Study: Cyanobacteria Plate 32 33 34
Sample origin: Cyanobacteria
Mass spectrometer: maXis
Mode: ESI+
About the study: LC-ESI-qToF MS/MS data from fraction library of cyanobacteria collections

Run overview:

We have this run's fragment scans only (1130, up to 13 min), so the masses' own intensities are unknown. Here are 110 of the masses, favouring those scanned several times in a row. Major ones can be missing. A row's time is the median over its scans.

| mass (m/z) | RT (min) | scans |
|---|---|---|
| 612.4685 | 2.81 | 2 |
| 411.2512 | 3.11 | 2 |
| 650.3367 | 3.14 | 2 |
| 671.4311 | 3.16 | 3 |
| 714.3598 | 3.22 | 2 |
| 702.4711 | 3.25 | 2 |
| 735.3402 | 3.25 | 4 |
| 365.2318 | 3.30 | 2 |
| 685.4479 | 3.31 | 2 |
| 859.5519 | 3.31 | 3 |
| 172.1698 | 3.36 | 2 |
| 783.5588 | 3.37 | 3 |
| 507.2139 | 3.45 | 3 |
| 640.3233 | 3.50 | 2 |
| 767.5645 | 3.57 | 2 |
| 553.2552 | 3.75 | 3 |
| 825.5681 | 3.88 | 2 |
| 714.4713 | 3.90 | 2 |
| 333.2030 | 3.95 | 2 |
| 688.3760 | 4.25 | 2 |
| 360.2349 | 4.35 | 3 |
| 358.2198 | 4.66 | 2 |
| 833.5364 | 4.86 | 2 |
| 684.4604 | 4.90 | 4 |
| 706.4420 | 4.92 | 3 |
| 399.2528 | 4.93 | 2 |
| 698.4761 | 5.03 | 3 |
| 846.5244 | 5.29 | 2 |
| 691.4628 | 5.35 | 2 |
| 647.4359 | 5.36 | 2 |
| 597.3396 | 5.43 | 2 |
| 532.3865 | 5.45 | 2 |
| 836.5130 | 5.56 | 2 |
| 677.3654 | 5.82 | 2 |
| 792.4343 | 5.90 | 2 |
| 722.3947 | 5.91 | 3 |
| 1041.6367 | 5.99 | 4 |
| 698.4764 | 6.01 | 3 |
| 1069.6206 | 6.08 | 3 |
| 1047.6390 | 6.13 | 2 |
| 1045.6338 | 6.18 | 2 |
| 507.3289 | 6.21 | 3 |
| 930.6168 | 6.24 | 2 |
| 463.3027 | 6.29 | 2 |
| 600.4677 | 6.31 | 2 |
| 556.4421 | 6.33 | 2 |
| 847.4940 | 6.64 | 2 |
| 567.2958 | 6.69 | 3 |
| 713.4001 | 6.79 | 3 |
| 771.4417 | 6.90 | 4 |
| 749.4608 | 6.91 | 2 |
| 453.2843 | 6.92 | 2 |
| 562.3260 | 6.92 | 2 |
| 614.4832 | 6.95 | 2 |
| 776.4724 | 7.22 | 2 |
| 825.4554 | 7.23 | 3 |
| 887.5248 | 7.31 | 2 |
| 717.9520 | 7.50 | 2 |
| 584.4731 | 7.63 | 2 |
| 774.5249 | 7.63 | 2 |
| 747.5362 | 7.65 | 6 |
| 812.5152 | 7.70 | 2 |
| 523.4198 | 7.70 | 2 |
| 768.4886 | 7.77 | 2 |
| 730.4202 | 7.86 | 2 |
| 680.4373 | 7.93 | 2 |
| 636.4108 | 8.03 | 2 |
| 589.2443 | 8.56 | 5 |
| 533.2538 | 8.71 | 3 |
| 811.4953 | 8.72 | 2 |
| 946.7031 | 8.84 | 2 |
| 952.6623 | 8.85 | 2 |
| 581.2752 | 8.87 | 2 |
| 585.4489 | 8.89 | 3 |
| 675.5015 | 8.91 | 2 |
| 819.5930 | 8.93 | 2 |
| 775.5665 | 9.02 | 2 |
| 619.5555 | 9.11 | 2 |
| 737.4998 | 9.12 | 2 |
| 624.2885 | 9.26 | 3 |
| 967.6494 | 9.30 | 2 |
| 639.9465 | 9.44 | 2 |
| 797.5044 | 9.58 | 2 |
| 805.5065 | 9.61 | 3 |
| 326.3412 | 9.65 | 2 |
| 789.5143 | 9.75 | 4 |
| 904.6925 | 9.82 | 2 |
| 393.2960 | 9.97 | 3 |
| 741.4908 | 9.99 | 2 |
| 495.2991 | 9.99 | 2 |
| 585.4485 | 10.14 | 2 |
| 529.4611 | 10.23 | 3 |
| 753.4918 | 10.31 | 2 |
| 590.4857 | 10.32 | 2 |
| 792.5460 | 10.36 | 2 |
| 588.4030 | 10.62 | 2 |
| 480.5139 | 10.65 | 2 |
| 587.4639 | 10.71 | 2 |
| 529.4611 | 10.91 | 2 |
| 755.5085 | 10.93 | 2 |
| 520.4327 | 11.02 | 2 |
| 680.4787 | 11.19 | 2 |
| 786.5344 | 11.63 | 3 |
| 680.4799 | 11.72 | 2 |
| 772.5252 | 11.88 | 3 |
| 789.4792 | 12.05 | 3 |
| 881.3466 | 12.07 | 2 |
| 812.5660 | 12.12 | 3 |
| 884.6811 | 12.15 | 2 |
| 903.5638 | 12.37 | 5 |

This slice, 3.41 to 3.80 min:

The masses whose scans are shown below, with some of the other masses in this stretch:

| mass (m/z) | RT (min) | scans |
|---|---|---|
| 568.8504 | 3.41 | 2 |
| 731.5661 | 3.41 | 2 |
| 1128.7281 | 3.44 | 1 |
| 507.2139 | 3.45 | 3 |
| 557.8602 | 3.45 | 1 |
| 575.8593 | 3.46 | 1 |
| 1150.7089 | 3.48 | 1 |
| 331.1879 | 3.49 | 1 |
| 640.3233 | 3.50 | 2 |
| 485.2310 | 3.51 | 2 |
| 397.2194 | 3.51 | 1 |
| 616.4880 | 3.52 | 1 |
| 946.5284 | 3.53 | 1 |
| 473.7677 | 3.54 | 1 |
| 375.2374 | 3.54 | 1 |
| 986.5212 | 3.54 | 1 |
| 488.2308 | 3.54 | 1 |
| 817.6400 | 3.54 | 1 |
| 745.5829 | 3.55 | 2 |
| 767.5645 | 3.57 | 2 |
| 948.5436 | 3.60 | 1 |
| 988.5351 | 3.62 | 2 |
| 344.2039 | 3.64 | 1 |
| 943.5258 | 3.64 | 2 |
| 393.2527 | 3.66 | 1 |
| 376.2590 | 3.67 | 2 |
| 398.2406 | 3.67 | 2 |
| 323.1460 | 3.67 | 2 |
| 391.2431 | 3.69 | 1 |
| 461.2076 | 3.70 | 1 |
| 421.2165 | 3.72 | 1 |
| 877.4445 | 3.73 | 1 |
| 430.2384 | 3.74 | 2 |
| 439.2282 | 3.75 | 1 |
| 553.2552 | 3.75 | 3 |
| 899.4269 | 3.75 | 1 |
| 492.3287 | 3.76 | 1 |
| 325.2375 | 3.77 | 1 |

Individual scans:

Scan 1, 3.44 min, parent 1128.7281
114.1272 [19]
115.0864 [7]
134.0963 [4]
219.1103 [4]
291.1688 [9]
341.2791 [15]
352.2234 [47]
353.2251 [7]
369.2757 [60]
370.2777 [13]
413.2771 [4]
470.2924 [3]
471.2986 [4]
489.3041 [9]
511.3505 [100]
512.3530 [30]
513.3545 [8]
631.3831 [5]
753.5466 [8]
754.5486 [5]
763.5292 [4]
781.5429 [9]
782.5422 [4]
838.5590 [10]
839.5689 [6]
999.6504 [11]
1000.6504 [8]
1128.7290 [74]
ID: By mass alone: 115.0864 C5H11N2O+, 114.1272 C7H16N+.

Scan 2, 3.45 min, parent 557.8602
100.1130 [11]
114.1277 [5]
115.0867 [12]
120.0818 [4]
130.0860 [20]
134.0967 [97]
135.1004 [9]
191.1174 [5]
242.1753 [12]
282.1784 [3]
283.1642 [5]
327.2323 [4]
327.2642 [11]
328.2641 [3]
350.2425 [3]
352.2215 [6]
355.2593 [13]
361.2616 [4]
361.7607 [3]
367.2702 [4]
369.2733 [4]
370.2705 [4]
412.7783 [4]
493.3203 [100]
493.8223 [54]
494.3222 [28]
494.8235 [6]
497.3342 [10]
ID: By mass alone: 134.0967 C9H12N+, 115.0867 C5H11N2O+, 114.1277 C7H16N+, 100.1130 C6H14N+.

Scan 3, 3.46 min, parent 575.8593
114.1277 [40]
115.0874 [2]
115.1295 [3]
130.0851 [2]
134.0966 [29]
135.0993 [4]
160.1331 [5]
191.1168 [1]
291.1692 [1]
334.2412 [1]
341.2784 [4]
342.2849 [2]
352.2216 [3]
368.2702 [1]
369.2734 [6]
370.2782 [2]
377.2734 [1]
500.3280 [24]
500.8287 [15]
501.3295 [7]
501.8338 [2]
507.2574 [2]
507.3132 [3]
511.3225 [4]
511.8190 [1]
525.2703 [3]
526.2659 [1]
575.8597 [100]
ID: Precursor loses C2H5NO2 to 500.8287. By mass alone: 134.0966 C9H12N+, 114.1277 C7H16N+.

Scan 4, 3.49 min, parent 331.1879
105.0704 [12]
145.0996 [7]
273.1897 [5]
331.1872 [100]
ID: Ion formula C18H28NaO4+; adduct and structure open.
Assigned peaks: 105.0704 C8H9+; 331.1872 precursor

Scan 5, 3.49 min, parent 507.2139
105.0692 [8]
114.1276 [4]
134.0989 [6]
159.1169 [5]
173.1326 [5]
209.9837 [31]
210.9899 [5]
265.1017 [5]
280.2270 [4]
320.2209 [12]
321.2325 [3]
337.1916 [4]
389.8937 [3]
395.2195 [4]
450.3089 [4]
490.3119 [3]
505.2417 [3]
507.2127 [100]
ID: By mass alone: 173.1326 C13H17+, 159.1169 C12H15+, 114.1276 C7H16N+, 105.0692 C8H9+.

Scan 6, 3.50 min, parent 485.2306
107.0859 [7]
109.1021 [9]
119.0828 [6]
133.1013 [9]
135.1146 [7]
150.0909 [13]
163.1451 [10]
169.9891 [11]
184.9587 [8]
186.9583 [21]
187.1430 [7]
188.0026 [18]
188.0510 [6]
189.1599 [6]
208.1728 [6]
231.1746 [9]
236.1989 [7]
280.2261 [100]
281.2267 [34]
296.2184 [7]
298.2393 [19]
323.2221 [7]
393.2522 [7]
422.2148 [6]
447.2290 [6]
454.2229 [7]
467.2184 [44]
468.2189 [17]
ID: Precursor loses H2O to 467.2184. By mass alone: 133.1013 C10H13+, 109.1021 C8H13+, 107.0859 C8H11+.

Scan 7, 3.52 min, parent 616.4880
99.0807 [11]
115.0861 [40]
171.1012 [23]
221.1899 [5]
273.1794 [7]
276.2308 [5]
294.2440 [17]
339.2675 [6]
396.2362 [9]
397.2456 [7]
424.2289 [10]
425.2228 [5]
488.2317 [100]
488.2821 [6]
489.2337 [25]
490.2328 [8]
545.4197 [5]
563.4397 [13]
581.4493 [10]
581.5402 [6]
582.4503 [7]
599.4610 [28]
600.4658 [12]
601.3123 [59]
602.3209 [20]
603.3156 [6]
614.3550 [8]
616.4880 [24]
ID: Precursor loses NH3 to 599.4610. By mass alone: 115.0861 C5H11N2O+.

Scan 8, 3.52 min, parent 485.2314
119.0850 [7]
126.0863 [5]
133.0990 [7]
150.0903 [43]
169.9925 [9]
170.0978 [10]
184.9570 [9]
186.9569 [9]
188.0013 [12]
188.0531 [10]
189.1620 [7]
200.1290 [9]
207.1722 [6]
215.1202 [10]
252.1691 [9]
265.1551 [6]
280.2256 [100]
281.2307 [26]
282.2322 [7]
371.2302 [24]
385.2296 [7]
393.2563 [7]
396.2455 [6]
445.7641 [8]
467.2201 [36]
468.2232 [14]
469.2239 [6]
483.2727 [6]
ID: Precursor loses H2O to 467.2201. By mass alone: 119.0850 C9H11+.

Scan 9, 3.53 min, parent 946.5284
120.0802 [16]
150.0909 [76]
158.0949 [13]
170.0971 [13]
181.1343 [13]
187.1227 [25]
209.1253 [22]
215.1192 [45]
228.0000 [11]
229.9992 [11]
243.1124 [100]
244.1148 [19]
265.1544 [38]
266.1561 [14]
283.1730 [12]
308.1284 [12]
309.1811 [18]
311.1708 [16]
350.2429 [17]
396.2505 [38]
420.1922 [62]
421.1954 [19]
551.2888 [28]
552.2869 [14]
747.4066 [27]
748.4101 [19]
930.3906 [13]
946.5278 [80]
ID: By mass alone: 170.0971 C12H12N+, 120.0802 C8H10N+.

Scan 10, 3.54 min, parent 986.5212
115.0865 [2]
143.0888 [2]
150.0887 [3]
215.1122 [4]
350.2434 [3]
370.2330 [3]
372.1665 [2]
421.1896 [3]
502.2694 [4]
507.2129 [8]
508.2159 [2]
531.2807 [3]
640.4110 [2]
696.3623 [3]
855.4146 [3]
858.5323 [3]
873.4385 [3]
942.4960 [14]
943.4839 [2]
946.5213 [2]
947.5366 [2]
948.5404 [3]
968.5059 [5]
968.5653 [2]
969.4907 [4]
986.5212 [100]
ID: Precursor loses NH3 to 969.4907, H2O to 968.5059. By mass alone: 115.0865 C5H11N2O+.

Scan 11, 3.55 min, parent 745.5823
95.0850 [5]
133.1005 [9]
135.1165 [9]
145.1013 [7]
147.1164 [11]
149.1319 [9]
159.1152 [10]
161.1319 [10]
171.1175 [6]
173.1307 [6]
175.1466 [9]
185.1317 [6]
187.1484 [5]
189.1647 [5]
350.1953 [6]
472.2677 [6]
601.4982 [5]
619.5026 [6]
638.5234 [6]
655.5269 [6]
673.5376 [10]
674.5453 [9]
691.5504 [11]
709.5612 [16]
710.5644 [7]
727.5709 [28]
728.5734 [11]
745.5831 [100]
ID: C42H81O10+; most likely C42H80O10 as [M+H]+. No structure assigned.
Assigned peaks: 95.0850 C7H11+; 133.1005 C10H13+; 135.1165 C10H15+; 145.1013 C11H13+; 147.1164 C11H15+; 149.1319 C11H17+; 161.1319 C12H17+; 171.1175 C13H15+; 185.1317 C14H17+; 187.1484 C14H19+; 189.1647 C14H21+; 655.5269 C42H71O5+; 673.5376 C42H73O6+; 674.5453 C42H74O6+•; 691.5504 C42H75O7+ (loss of 3 H2O); 709.5612 C42H77O8+ (loss of 2 H2O); 727.5709 C42H79O9+ (loss of H2O); 745.5831 precursor

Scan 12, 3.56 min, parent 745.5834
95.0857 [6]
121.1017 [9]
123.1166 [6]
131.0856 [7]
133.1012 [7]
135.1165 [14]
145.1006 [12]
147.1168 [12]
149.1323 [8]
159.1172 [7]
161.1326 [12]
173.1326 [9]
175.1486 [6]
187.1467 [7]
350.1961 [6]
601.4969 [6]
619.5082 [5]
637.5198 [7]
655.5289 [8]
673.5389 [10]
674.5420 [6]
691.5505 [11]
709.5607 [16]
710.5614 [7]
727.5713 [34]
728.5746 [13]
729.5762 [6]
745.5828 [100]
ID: Best ion formula, uncertain: C42H81O10+.
Assigned peaks: 95.0857 C7H11+; 121.1017 C9H13+; 123.1166 C9H15+; 131.0856 C10H11+; 133.1012 C10H13+; 135.1165 C10H15+; 145.1006 C11H13+; 147.1168 C11H15+; 149.1323 C11H17+; 159.1172 C12H15+; 161.1326 C12H17+; 173.1326 C13H17+; 175.1486 C13H19+; 187.1467 C14H19+; 655.5289 C42H71O5+; 673.5389 C42H73O6+; 691.5505 C42H75O7+ (loss of 3 H2O); 709.5607 C42H77O8+ (loss of 2 H2O); 727.5713 C42H79O9+ (loss of H2O); 745.5828 precursor

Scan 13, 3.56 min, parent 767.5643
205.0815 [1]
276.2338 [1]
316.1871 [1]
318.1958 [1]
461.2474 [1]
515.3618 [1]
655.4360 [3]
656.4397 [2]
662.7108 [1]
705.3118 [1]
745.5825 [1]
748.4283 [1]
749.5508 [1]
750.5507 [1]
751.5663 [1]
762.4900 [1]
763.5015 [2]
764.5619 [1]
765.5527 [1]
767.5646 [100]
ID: Comes out with scan 11, and the two masses fit one molecule, C42H80O10, as [M+H]+ there and [M+Na]+ here. That would make the ion C42H80NaO10+.

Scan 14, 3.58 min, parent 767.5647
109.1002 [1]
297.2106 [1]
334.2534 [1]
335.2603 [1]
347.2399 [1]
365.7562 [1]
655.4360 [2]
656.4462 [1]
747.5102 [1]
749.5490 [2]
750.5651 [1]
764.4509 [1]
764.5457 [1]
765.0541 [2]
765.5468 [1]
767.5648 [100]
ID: Comes out with scan 11, and together they fit one molecule, C42H80O10, as [M+H]+ there and [M+Na]+ here. So this ion is probably C42H80NaO10+.

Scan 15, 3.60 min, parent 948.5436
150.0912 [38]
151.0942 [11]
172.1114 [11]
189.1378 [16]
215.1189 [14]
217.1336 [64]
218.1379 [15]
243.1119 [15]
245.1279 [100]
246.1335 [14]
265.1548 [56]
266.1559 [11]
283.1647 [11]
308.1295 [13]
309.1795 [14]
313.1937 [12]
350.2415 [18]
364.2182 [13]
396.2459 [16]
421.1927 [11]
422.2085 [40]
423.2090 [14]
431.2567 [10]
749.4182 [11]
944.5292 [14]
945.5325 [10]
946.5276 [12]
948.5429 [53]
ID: By mass alone: 172.1114 C12H14N+.

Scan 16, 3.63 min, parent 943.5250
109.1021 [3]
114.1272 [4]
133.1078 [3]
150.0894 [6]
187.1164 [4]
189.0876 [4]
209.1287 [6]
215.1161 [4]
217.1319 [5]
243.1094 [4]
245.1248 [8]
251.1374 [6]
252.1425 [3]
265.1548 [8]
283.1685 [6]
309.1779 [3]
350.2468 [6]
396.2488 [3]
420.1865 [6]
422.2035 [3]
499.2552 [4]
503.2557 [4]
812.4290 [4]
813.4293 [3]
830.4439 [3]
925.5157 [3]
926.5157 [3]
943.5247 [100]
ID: Precursor loses H2O to 925.5157. By mass alone: 114.1272 C7H16N+, 109.1021 C8H13+.

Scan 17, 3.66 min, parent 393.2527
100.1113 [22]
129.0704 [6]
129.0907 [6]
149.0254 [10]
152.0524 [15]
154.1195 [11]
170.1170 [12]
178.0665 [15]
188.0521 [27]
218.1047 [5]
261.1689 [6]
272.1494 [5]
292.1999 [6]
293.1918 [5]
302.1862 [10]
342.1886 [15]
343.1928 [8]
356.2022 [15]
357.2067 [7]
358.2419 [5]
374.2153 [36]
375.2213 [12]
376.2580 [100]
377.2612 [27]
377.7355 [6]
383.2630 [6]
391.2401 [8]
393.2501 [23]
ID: By mass alone: 129.0704 C10H9+, 100.1113 C6H14N+.

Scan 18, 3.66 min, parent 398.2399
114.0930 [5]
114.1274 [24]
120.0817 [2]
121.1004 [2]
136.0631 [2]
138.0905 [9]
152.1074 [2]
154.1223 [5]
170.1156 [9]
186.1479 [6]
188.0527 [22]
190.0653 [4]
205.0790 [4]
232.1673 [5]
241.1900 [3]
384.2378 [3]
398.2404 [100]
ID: Tentatively CC(C)(C)C(=O)Nc1cc(NC(=O)C(C)(C)C)cc(NC(=O)C(C)(C)C)c1 (C21H33N3O3, [M+Na]+). This ion alone may not settle the call.
Assigned peaks: 114.1274 C7H16N+; 120.0817 C8H10N+; 121.1004 C9H13+; 136.0631 C7H8N2O+•; 138.0905 C8H12NO+; 152.1074 C9H14NO+; 154.1223 C9H16NO+; 170.1156 C7H17NNaO2+; 186.1479 C10H20NO2+; 190.0653 C14H8N+; 232.1673 C13H23NNaO+; 398.2404 precursor

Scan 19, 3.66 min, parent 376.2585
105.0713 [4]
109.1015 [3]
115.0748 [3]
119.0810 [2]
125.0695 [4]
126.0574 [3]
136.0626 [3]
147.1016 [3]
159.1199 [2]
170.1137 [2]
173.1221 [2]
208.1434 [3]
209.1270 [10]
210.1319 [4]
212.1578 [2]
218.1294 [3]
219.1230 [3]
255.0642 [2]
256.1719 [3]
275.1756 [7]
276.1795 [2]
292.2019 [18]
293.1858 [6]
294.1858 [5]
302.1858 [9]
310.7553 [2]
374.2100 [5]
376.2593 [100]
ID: Elutes with scan 18, and together they fit one molecule, C21H33N3O3, as [M+Na]+ there and [M+H]+ here. Tentatively CC(C)(C)C(=O)Nc1cc(NC(=O)C(C)(C)C)cc(NC(=O)C(C)(C)C)c1 (C21H33N3O3, [M+H]+).
Assigned peaks: 109.1015 C8H13+; 115.0748 C6H11O2+; 119.0810 C4H11N2O2+; 136.0626 C7H8N2O+•; 147.1016 C7H15O3+; 208.1434 C11H18N3O+; 209.1270 C11H17N2O2+; 218.1294 C12H16N3O+; 275.1756 C16H23N2O2+; 292.2019 C16H26N3O2+ (loss of C5H8O); 293.1858 C16H25N2O3+ (loss of C5H9N); 294.1858 C20H24NO+; 302.1858 C17H24N3O2+ (loss of C4H10O); 376.2593 precursor
Structure candidates for C21H33N3O3 [M+H]+, most likely first: 0.65 CC(C)(C)C(=O)Nc1cc(NC(=O)C(C)(C)C)cc(NC(=O)C(C)(C)C)c1; 0.35 none of these

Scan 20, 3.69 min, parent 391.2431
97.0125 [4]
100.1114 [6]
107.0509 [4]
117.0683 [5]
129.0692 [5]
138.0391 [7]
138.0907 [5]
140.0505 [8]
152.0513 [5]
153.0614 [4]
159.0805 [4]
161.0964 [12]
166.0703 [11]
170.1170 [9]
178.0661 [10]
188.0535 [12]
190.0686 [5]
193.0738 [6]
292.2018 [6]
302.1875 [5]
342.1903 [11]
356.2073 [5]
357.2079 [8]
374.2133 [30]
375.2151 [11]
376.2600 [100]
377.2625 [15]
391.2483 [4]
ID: By mass alone: 129.0692 C10H9+, 100.1114 C6H14N+.

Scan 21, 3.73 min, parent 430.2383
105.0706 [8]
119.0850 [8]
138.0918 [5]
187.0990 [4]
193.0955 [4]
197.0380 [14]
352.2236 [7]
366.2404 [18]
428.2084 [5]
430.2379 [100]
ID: By mass alone: 138.0918 C8H12NO+, 119.0850 C9H11+, 105.0706 C8H9+.

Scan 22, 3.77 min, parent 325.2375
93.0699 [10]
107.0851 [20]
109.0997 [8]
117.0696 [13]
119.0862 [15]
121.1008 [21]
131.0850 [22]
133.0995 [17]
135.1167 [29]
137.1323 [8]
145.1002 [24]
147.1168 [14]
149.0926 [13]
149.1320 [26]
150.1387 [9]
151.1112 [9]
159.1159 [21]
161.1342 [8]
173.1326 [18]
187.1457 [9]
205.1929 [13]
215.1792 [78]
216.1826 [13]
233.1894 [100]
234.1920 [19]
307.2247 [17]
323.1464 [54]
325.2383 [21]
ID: Probably MG 16:3, C19H32O4, as [M+H]+.
Assigned peaks: 93.0699 C7H9+; 107.0851 C8H11+; 117.0696 C9H9+; 119.0862 C9H11+; 121.1008 C9H13+; 131.0850 C10H11+; 135.1167 C10H15+; 137.1323 C10H17+; 145.1002 C11H13+; 147.1168 C11H15+; 149.1320 C11H17+; 151.1112 C10H15O+; 159.1159 C12H15+; 173.1326 C13H17+; 215.1792 C16H23+; 233.1894 C16H25O+ (loss of C3H8O3); 307.2247 C19H31O3+ (loss of H2O); 325.2383 precursor

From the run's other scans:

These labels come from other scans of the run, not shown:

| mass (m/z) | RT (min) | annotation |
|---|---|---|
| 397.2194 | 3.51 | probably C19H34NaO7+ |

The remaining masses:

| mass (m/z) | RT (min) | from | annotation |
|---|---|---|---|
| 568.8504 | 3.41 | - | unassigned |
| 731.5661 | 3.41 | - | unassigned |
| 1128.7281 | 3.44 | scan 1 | unassigned |
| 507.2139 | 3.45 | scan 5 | unassigned |
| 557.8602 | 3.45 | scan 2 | unassigned |
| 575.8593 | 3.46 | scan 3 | unassigned |
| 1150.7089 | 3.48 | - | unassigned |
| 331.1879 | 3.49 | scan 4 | C18H28NaO4+ |
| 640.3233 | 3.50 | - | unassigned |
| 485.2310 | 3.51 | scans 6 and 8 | unassigned |
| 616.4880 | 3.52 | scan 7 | unassigned |
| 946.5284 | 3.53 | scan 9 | unassigned |
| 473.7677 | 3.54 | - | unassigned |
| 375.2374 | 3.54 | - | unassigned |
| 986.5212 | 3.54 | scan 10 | unassigned |
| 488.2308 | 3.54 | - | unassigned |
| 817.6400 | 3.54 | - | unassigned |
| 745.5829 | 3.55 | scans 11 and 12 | probably C42H80O10 [M+H]+ |
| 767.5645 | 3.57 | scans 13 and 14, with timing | probably [M+Na]+ of the molecule that gives 745.5829 (C42H80O10) |
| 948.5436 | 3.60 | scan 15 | unassigned |
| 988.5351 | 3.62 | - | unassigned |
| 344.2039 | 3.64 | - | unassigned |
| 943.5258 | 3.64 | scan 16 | unassigned |
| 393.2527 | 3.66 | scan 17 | unassigned |
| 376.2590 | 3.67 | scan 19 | tentatively CC(C)(C)C(=O)Nc1cc(NC(=O)C(C)(C)C)cc(NC(=O)C(C)(C)C)c1, C21H33N3O3 [M+H]+, usually a lab contaminant |
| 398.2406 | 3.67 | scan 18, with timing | probably [M+Na]+ of the molecule that gives 376.2590 (C21H33N3O3), usually a lab contaminant |
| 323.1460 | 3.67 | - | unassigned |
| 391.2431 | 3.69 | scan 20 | unassigned |
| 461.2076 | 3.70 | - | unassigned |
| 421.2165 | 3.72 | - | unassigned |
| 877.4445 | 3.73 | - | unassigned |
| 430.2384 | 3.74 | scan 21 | unassigned |
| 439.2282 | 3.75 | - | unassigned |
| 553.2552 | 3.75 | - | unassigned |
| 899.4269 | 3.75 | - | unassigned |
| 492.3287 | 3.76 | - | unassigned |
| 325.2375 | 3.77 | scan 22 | likely MG 16:3, C19H32O4 [M+H]+ |

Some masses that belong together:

- At 3.55 min, 2 masses probably come from one molecule, C42H80O10: 745.5829 [M+H]+ and 767.5645 [M+Na]+.
- At 3.67 min, 2 masses probably come from one molecule, tentatively CC(C)(C)C(=O)Nc1cc(NC(=O)C(C)(C)C)cc(NC(=O)C(C)(C)C)c1 (C21H33N3O3), usually a lab contaminant: 376.2590 [M+H]+ and 398.2406 [M+Na]+.